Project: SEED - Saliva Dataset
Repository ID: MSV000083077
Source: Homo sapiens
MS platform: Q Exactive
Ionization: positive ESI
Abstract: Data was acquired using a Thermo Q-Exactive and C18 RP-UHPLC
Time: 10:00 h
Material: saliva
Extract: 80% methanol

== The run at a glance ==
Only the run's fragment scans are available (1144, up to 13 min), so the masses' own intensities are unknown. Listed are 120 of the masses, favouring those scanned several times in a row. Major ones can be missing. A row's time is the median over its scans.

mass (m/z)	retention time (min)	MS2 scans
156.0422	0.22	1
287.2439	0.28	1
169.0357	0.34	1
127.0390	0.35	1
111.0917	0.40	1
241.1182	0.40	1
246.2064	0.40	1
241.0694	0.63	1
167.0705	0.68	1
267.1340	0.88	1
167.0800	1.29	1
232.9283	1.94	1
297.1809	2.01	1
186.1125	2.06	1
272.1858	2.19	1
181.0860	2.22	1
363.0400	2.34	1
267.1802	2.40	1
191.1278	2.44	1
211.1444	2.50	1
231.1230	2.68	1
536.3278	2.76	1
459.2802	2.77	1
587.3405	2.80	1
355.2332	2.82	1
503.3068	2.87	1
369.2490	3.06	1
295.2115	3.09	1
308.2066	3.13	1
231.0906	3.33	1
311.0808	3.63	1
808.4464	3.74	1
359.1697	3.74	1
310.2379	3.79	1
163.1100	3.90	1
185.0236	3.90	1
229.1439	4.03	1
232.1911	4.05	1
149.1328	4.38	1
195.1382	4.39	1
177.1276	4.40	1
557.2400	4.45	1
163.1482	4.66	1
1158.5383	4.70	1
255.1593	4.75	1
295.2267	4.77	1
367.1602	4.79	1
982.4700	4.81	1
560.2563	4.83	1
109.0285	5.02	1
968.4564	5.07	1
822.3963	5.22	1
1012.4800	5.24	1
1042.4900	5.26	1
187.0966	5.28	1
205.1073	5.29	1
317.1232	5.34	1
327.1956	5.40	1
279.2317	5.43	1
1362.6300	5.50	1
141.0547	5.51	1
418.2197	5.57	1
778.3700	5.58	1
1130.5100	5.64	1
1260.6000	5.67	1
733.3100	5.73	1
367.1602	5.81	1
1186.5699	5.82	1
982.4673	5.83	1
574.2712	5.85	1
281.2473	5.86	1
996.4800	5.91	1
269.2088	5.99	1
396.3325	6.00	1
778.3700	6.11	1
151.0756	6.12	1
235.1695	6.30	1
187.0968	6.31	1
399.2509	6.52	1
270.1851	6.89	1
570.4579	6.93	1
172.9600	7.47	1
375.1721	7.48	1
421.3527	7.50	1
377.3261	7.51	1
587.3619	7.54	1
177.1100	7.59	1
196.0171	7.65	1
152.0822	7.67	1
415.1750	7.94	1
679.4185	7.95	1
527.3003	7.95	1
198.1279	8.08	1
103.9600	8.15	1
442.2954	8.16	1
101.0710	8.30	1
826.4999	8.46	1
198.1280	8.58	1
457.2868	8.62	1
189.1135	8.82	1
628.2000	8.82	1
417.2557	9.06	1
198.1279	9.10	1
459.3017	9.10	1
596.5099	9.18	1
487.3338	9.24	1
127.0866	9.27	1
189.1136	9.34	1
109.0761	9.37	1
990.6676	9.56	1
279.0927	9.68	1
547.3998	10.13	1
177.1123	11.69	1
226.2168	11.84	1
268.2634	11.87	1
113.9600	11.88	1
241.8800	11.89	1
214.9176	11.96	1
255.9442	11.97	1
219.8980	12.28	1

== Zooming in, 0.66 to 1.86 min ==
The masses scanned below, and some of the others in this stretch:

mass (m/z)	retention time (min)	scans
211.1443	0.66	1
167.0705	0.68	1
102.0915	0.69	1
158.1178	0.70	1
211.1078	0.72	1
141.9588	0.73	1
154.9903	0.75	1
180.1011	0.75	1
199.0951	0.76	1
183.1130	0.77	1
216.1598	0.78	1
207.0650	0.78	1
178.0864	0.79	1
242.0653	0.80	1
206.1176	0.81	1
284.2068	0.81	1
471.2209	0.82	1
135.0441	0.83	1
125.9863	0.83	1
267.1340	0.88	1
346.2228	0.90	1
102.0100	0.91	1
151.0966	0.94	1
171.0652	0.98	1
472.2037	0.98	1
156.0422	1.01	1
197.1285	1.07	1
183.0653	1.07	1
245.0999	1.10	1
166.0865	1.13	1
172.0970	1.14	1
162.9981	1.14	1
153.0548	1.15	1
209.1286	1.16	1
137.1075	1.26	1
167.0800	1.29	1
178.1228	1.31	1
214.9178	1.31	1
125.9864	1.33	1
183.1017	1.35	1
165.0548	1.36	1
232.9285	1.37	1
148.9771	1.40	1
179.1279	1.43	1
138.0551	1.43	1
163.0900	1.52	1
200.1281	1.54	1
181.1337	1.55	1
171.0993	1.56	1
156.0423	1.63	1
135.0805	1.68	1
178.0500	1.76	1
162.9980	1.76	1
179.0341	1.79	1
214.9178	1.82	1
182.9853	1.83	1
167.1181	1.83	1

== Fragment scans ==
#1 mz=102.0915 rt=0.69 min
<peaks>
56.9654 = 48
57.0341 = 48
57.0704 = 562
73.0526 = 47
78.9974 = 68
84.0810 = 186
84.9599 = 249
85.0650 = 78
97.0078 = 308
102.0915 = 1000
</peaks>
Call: Ion formula C5H12NO+; adduct and structure open. (p = 1.00).
Assigned peaks:
  m/z 102.0915 precursor
  m/z 85.0650 C5H9O+ loss of NH3
  m/z 84.0810 C5H10N+ loss of H2O
  m/z 57.0704 C4H9+ loss of CH3NO
  m/z 57.0341 C3H5O+ loss of C2H7N

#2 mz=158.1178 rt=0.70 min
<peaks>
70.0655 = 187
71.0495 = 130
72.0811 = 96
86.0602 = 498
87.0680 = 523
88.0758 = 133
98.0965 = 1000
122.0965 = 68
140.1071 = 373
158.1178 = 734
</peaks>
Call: C8H16NO2+; most likely C8H15NO2 as [M+H]+. No structure assigned. (p = 0.77).
Assigned peaks:
  m/z 158.1178 precursor
  m/z 140.1071 C8H14NO+ loss of H2O
  m/z 122.0965 C8H12N+ loss of 2 H2O
  m/z 98.0965 C6H12N+ loss of C2H4O2
  m/z 88.0758 C4H10NO+ loss of C4H6O
  m/z 86.0602 C4H8NO+ loss of C4H8O
  m/z 72.0811 C4H10N+ loss of C4H6O2
  m/z 71.0495 C4H7O+ loss of C4H9NO
  m/z 70.0655 C4H8N+ loss of C4H8O2

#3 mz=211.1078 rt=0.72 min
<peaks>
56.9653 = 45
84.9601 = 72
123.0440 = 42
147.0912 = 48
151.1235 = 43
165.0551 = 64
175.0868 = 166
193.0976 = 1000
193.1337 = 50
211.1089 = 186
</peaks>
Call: C10H15N2O3+; most likely C10H14N2O3 as [M+H]+. No structure assigned. (p = 0.89).
Assigned peaks:
  m/z 211.1089 precursor
  m/z 193.0976 C10H13N2O2+ loss of H2O
  m/z 175.0868 C10H11N2O+ loss of 2 H2O
  m/z 165.0551 C9H9O3+ loss of CH6N2
  m/z 147.0912 C9H11N2+ loss of CH2O2 + H2O
  m/z 123.0440 C7H7O2+ loss of C3H8N2O

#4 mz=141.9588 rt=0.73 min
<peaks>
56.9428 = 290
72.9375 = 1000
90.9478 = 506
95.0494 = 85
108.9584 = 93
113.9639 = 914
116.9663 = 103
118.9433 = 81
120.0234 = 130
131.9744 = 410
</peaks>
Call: Likely inorganic or metal-containing ion. (p = 0.80)

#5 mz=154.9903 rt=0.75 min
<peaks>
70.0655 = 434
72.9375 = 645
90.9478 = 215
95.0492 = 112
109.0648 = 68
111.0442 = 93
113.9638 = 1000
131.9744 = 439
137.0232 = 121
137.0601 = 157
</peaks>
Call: Reads as iron adduct ion (FeC4H7N2O+). (p = 0.95)

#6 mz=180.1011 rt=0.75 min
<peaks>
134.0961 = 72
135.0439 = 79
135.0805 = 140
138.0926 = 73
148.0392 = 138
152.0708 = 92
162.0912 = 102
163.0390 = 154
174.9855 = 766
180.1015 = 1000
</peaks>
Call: Best ion formula, uncertain: C10H14NO2+. This scan alone may not settle the call.

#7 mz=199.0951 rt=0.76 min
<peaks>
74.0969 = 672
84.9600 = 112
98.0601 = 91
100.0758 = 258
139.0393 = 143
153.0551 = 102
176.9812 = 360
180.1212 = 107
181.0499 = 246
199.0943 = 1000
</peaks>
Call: By mass alone: 153.0551 C8H9O3+, 139.0393 C7H7O3+.

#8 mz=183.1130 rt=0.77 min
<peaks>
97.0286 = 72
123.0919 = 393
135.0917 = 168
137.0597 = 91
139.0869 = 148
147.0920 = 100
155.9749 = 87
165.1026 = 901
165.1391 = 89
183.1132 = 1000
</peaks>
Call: C9H15N2O2+; most likely C9H14N2O2 as [M+H]+. No structure assigned. (p = 0.81).
Assigned peaks:
  m/z 183.1132 precursor
  m/z 165.1026 C9H13N2O+ loss of H2O
  m/z 147.0920 C9H11N2+ loss of 2 H2O
  m/z 139.0869 C7H11N2O+ loss of C2H4O
  m/z 137.0597 C8H9O2+ loss of CH6N2
  m/z 135.0917 C8H11N2+ loss of CH4O2
  m/z 123.0919 C7H11N2+ loss of C2H4O2
  m/z 97.0286 C5H5O2+ loss of C4H10N2

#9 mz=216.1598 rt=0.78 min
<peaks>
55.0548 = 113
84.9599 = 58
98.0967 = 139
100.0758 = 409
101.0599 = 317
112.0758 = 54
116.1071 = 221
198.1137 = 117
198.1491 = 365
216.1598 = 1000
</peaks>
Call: C11H22NO3+; most likely C11H21NO3 as [M+H]+. No structure assigned. (p = 0.96).
Assigned peaks:
  m/z 216.1598 precursor
  m/z 198.1491 C11H20NO2+ loss of H2O
  m/z 116.1071 C6H14NO+
  m/z 112.0758 C6H10NO+
  m/z 101.0599 C5H9O2+
  m/z 100.0758 C5H10NO+
  m/z 98.0967 C6H12N+
  m/z 55.0548 C4H7+

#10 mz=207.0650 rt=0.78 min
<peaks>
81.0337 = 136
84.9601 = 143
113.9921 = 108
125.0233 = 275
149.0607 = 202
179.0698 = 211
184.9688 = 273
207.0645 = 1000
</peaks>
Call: Best ion formula, uncertain: C11H11O4+. (p = 0.74).
Candidates for C11H10O4 [M+H]+, with the chance of each:
  20% 6-cyclopropyloxy-1,3-benzodioxole-5-carbaldehyde, O=Cc1cc2c(cc1OC1CC1)OCO2
  6% 4,7-dimethoxy-3H-indene-1,2-dione, COc1ccc(OC)c2c1CC(=O)C2=O
  74% other
Assigned peaks:
  m/z 207.0645 precursor
  m/z 179.0698 C10H11O3+ loss of CO
  m/z 149.0607 C9H9O2+ loss of C2H2O2
  m/z 125.0233 C6H5O3+ loss of C5H6O
  m/z 81.0337 C5H5O+

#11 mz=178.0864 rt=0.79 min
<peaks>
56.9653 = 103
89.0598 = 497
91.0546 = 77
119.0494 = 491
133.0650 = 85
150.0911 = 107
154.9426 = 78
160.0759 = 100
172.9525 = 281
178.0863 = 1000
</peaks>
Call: Ion formula C10H12NO2+; adduct and structure open. (p = 0.99).
Assigned peaks:
  m/z 178.0863 precursor
  m/z 160.0759 C10H10NO+ loss of H2O
  m/z 150.0911 C9H12NO+ loss of CO
  m/z 133.0650 C9H9O+ loss of CH3NO
  m/z 119.0494 C8H7O+ loss of C2H5NO
  m/z 91.0546 C7H7+ loss of C3H5NO2

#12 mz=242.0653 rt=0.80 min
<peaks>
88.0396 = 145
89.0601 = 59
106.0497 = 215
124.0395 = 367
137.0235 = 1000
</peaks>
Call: [M+H]+ of C10H11NO6; best candidate, uncertain: N-(2,3-Dihydroxybenzoyl)-serine, O=C(NC(CO)C(=O)O)c1cccc(O)c1O. (p = 0.51). Class: Carboxylic acids and derivatives.
Candidates for C10H11NO6 [M+H]+, with the chance of each:
  51% N-(2,3-Dihydroxybenzoyl)-serine, O=C(NC(CO)C(=O)O)c1cccc(O)c1O
  14% 2-[(2,4-dihydroxybenzoyl)amino]-3-hydroxypropanoic acid, O=C(NC(CO)C(=O)O)c1ccc(O)cc1O
  7% 2-[(2,6-dihydroxybenzoyl)amino]-3-hydroxypropanoic acid, O=C(NC(CO)C(=O)O)c1c(O)cccc1O
  28% other
Assigned peaks:
  m/z 137.0235 C7H5O3+
  m/z 124.0395 C6H6NO2+
  m/z 106.0497 C3H8NO3+
  m/z 89.0601 C4H9O2+
  m/z 88.0396 C3H6NO2+

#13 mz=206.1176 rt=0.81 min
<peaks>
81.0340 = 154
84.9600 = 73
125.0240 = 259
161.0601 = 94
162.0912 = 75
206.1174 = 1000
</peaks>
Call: C12H16NO2+; most likely C12H15NO2 as [M+H]+. No structure assigned.

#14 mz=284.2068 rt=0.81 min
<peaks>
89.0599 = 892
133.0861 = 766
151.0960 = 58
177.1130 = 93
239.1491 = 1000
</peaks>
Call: [M+NH4]+ of C12H26O6; best candidate, uncertain: 3,6,9,12,15-Pentaoxaheptadecan-1-ol, CCOCCOCCOCCOCCOCCO. (p = 0.54). Class: Organooxygen compounds.
Candidates for C12H26O6 [M+NH4]+, with the chance of each:
  54% 3,6,9,12,15-Pentaoxaheptadecan-1-ol, CCOCCOCCOCCOCCOCCO
  46% other
Assigned peaks:
  m/z 239.1491 C10H23O6+ loss of C2H7N
  m/z 151.0960 C6H15O4+
  m/z 133.0861 C6H13O3+
  m/z 89.0599 C4H9O2+

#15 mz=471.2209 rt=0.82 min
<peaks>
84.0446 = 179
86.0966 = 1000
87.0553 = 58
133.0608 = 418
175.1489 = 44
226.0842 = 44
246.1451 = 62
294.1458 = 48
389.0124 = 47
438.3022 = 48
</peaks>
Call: C19H31N6O8+; most likely C19H30N6O8 as [M+H]+. No structure assigned. (p = 0.97). Class: Polypeptides.
Candidates for C19H30N6O8 [M+H]+, with the chance of each:
  20% CC(C)CC(NC(=O)C(CC(N)=O)NC(=O)C1CCC(=O)N1)C(=O)NC(CC(N)=O)C(=O)O (in silico)
  80% other
Assigned peaks:
  m/z 294.1458 C14H20N3O4+
  m/z 246.1451 C10H20N3O4+
  m/z 175.1489 C13H19+
  m/z 133.0608 C4H9N2O3+
  m/z 87.0553 C3H7N2O+
  m/z 86.0966 C5H12N+
  m/z 84.0446 C4H6NO+

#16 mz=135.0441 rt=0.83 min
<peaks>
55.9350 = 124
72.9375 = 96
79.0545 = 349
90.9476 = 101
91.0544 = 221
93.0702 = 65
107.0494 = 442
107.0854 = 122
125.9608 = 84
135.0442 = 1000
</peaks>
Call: Ion formula C8H7O2+; adduct and structure open.

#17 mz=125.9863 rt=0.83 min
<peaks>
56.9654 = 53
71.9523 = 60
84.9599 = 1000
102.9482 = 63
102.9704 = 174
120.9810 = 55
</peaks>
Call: Reads as calcium adduct ion (CaC3H4NO2+). (p = 0.65)

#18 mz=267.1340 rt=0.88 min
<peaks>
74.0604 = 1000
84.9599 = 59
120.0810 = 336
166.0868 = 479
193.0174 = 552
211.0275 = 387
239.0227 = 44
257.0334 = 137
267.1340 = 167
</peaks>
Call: [M+H]+ of C13H18N2O4; probably H-Thr-Phe-OH, CC(O)C(N)C(=O)NC(Cc1ccccc1)C(=O)O or a near isomer. (p = 0.71). Class: Carboxylic acids and derivatives. This scan alone may not settle the call.
Candidates for C13H18N2O4 [M+H]+, with the chance of each:
  42% H-Thr-Phe-OH, CC(O)C(N)C(=O)NC(Cc1ccccc1)C(=O)O
  58% other
Assigned peaks:
  m/z 267.1340 precursor
  m/z 166.0868 C9H12NO2+
  m/z 120.0810 C8H10N+
  m/z 74.0604 C3H8NO+

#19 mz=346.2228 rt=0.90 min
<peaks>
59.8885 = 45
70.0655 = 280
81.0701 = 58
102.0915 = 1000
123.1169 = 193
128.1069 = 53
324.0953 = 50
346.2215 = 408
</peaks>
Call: Best ion formula, uncertain: C17H32NO6+. This scan alone may not settle the call. (p = 0.87).
Assigned peaks:
  m/z 346.2215 precursor
  m/z 128.1069 C7H14NO+
  m/z 123.1169 C9H15+
  m/z 102.0915 C5H12NO+
  m/z 81.0701 C6H9+
  m/z 70.0655 C4H8N+

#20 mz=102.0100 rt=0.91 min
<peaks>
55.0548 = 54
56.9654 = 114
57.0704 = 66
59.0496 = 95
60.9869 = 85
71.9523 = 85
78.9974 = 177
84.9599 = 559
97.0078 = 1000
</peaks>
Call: Reads as calcium adduct ion (CaCH6N2O+). (p = 0.52)

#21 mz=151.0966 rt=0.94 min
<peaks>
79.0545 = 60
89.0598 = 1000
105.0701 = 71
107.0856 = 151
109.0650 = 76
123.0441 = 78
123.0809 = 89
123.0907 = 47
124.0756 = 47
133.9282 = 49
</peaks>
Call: [M+H]+ of C6H14O4; a weak lead is Triethylene glycol, OCCOCCOCCO or something close to it. (p = 0.52). Class: Organooxygen compounds.
Candidates for C6H14O4 [M+H]+, with the chance of each:
  45% Triethylene glycol, OCCOCCOCCO
  55% other
Assigned peaks:
  m/z 89.0598 C4H9O2+ loss of C2H6O2
  m/z 79.0545 C6H7+

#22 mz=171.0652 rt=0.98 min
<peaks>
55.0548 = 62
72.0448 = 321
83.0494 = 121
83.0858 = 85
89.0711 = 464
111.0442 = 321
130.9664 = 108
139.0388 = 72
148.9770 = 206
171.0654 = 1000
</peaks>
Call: C8H11O4+; most likely C8H10O4 as [M+H]+. No structure assigned.

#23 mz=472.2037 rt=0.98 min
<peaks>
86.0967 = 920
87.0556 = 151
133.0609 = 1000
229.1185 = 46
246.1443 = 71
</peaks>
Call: Best ion formula, uncertain: C19H30N5O9+. (p = 0.61).
Candidates for C19H29N5O9 [M+H]+, with the chance of each:
  15% CC(C)CC(NC(=O)C(CC(=O)O)NC(=O)C1CCC(=O)N1)C(=O)NC(CC(N)=O)C(=O)O (in silico)
  85% other
Assigned peaks:
  m/z 246.1443 C10H20N3O4+
  m/z 229.1185 C10H17N2O4+
  m/z 133.0609 C4H9N2O3+
  m/z 87.0556 C3H7N2O+
  m/z 86.0967 C5H12N+

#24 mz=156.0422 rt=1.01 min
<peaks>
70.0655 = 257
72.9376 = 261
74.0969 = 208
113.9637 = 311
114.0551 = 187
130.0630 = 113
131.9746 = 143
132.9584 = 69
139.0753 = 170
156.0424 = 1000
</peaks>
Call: No annotation.

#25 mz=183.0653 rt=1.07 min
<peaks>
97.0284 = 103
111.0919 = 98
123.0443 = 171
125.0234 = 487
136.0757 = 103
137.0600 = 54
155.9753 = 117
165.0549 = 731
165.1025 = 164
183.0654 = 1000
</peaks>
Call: C9H11O4+; most likely C9H10O4 as [M+H]+. No structure assigned. (p = 0.97).
Assigned peaks:
  m/z 183.0654 precursor
  m/z 165.0549 C9H9O3+ loss of H2O
  m/z 137.0600 C8H9O2+ loss of CH2O2
  m/z 125.0234 C6H5O3+ loss of C3H6O
  m/z 123.0443 C7H7O2+ loss of C2H4O2
  m/z 97.0284 C5H5O2+ loss of C4H6O2

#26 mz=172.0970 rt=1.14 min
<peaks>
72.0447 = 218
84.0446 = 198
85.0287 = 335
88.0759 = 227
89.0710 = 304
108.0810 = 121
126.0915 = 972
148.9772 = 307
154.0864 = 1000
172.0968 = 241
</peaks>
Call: C8H14NO3+; most likely C8H13NO3 as [M+H]+. No structure assigned. (p = 0.77).
Assigned peaks:
  m/z 172.0968 precursor
  m/z 154.0864 C8H12NO2+ loss of H2O
  m/z 126.0915 C7H12NO+ loss of CH2O2
  m/z 108.0810 C7H10N+ loss of CH2O2 + H2O
  m/z 88.0759 C4H10NO+ loss of C4H4O2
  m/z 85.0287 C4H5O2+ loss of C4H9NO
  m/z 84.0446 C4H6NO+ loss of C4H8O2
  m/z 72.0447 C3H6NO+

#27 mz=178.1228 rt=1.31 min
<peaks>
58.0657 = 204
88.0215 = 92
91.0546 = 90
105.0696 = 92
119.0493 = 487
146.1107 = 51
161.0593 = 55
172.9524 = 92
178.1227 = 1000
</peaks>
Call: Ion formula C11H16NO+; adduct and structure open. (p = 1.00).
Candidates for C11H16NO [M]+, with the chance of each:
  28% (3-formylphenyl)methyl-trimethylazanium, C[N+](C)(C)Cc1cccc(C=O)c1
  27% (2-formylphenyl)methyl-trimethylazanium, C[N+](C)(C)Cc1ccccc1C=O
  16% trimethyl(phenacyl)azanium, C[N+](C)(C)CC(=O)c1ccccc1
  4% (4-formylphenyl)methyl-trimethylazanium, C[N+](C)(C)Cc1ccc(C=O)cc1
  25% other
Assigned peaks:
  m/z 178.1227 precursor
  m/z 119.0493 C8H7O+ loss of C3H9N
  m/z 105.0696 C8H9+ loss of C3H7NO
  m/z 91.0546 C7H7+ loss of C4H9NO
  m/z 58.0657 C3H8N+

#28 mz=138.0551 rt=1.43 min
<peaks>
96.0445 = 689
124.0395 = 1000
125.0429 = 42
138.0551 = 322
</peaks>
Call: Ion formula C7H8NO2+; adduct and structure open. (p = 1.00). Class: Pyridines and derivatives.
Assigned peaks:
  m/z 138.0551 precursor
  m/z 124.0395 C6H6NO2+ loss of CH2
  m/z 96.0445 C5H6NO+ loss of C2H2O

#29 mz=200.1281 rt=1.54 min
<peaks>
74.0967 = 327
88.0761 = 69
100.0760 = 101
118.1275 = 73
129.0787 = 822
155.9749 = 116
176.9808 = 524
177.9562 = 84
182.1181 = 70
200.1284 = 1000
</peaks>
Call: Ion formula C10H18NO3+; adduct and structure open. (p = 0.96).
Assigned peaks:
  m/z 200.1284 precursor
  m/z 182.1181 C10H16NO2+ loss of H2O
  m/z 100.0760 C5H10NO+
  m/z 88.0761 C4H10NO+
  m/z 74.0967 C4H12N+

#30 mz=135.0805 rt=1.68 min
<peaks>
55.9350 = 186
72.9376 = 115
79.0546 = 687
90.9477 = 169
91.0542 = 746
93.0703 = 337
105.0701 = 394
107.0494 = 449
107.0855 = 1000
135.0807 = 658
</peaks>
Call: Ion formula C9H11O+; adduct and structure open. (p = 1.00).
Assigned peaks:
  m/z 135.0807 precursor
  m/z 107.0855 C8H11+ loss of CO
  m/z 107.0494 C7H7O+ loss of C2H4
  m/z 105.0701 C8H9+ loss of CH2O
  m/z 93.0703 C7H9+ loss of C2H2O
  m/z 91.0542 C7H7+ loss of C2H4O
  m/z 79.0546 C6H7+ loss of C3H4O

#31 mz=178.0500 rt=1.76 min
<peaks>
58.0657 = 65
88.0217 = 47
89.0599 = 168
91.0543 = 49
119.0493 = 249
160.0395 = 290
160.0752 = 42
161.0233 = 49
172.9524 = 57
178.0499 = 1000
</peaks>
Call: Ion formula C9H8NO3+; adduct and structure open. (p = 1.00).
Assigned peaks:
  m/z 178.0499 precursor
  m/z 161.0233 C9H5O3+ loss of NH3
  m/z 160.0395 C9H6NO2+ loss of H2O
  m/z 119.0493 C8H7O+ loss of CHNO2
  m/z 91.0543 C7H7+ loss of C2HNO3

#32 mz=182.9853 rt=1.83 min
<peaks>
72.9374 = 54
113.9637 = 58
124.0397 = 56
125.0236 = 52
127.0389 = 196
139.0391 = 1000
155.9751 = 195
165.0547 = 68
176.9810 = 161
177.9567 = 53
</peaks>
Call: Likely inorganic or metal-containing ion. This scan alone may not settle the call. (p = 0.78)

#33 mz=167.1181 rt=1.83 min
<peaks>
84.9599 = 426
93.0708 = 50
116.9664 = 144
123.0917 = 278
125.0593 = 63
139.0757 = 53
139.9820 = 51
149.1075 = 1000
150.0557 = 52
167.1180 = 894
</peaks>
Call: C9H15N2O+; most likely C9H14N2O as [M+H]+. No structure assigned. (p = 0.84).
Assigned peaks:
  m/z 167.1180 precursor
  m/z 149.1075 C9H13N2+ loss of H2O
  m/z 123.0917 C7H11N2+ loss of C2H4O
  m/z 93.0708 C7H9+ loss of C2H6N2O

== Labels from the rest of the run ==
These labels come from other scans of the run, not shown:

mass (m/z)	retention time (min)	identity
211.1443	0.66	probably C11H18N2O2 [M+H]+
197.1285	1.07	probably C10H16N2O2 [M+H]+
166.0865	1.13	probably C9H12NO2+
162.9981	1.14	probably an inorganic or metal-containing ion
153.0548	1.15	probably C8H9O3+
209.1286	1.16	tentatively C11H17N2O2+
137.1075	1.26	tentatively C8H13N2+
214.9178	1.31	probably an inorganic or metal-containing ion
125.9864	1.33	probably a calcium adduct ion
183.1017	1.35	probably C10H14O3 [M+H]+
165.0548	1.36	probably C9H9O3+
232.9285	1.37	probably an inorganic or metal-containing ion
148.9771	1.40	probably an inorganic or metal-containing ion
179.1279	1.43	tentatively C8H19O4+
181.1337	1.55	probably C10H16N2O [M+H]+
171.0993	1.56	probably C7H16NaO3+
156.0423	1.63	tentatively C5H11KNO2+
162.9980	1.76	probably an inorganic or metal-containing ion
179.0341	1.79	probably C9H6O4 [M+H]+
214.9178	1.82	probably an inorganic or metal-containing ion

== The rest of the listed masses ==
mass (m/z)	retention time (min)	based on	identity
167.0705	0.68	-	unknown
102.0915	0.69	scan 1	C5H12NO+
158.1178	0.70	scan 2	probably C8H15NO2 [M+H]+
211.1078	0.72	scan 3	probably C10H14N2O3 [M+H]+
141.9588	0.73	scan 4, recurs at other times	probably an inorganic or metal-containing ion (perhaps background, or a peak's tail)
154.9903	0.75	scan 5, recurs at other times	probably an iron adduct ion (perhaps background, or a peak's tail)
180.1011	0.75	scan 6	tentatively C10H14NO2+
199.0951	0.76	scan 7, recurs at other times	unknown (perhaps background, or a peak's tail)
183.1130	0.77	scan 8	probably C9H14N2O2 [M+H]+
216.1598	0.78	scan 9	probably C11H21NO3 [M+H]+
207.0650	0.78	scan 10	tentatively C11H11O4+
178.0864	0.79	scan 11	C10H12NO2+
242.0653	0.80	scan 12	tentatively N-(2,3-Dihydroxybenzoyl)-serine, C10H11NO6 [M+H]+
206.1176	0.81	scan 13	probably C12H15NO2 [M+H]+
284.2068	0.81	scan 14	tentatively 3,6,9,12,15-Pentaoxaheptadecan-1-ol, C12H26O6 [M+NH4]+, usually a lab contaminant
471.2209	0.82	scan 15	probably C19H30N6O8 [M+H]+
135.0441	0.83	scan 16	probably C8H7O2+
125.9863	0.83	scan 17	probably a calcium adduct ion
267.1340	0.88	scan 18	likely H-Thr-Phe-OH or an isomer, C13H18N2O4 [M+H]+
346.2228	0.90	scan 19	tentatively C17H32NO6+
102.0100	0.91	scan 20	probably a calcium adduct ion
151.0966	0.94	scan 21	tentatively Triethylene glycol or an isomer, C6H14O4 [M+H]+, usually a lab contaminant
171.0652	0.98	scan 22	probably C8H10O4 [M+H]+
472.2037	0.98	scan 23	tentatively C19H30N5O9+
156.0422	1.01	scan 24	unknown
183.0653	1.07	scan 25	probably C9H10O4 [M+H]+
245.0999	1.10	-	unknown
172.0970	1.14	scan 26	probably C8H13NO3 [M+H]+
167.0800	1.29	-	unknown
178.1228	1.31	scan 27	C11H16NO+
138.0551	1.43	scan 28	C7H8NO2+
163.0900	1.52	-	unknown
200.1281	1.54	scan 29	C10H18NO3+
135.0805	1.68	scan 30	C9H11O+
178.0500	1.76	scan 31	C9H8NO3+
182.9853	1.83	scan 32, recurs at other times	probably an inorganic or metal-containing ion (perhaps background, or a peak's tail)
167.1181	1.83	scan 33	probably C9H14N2O [M+H]+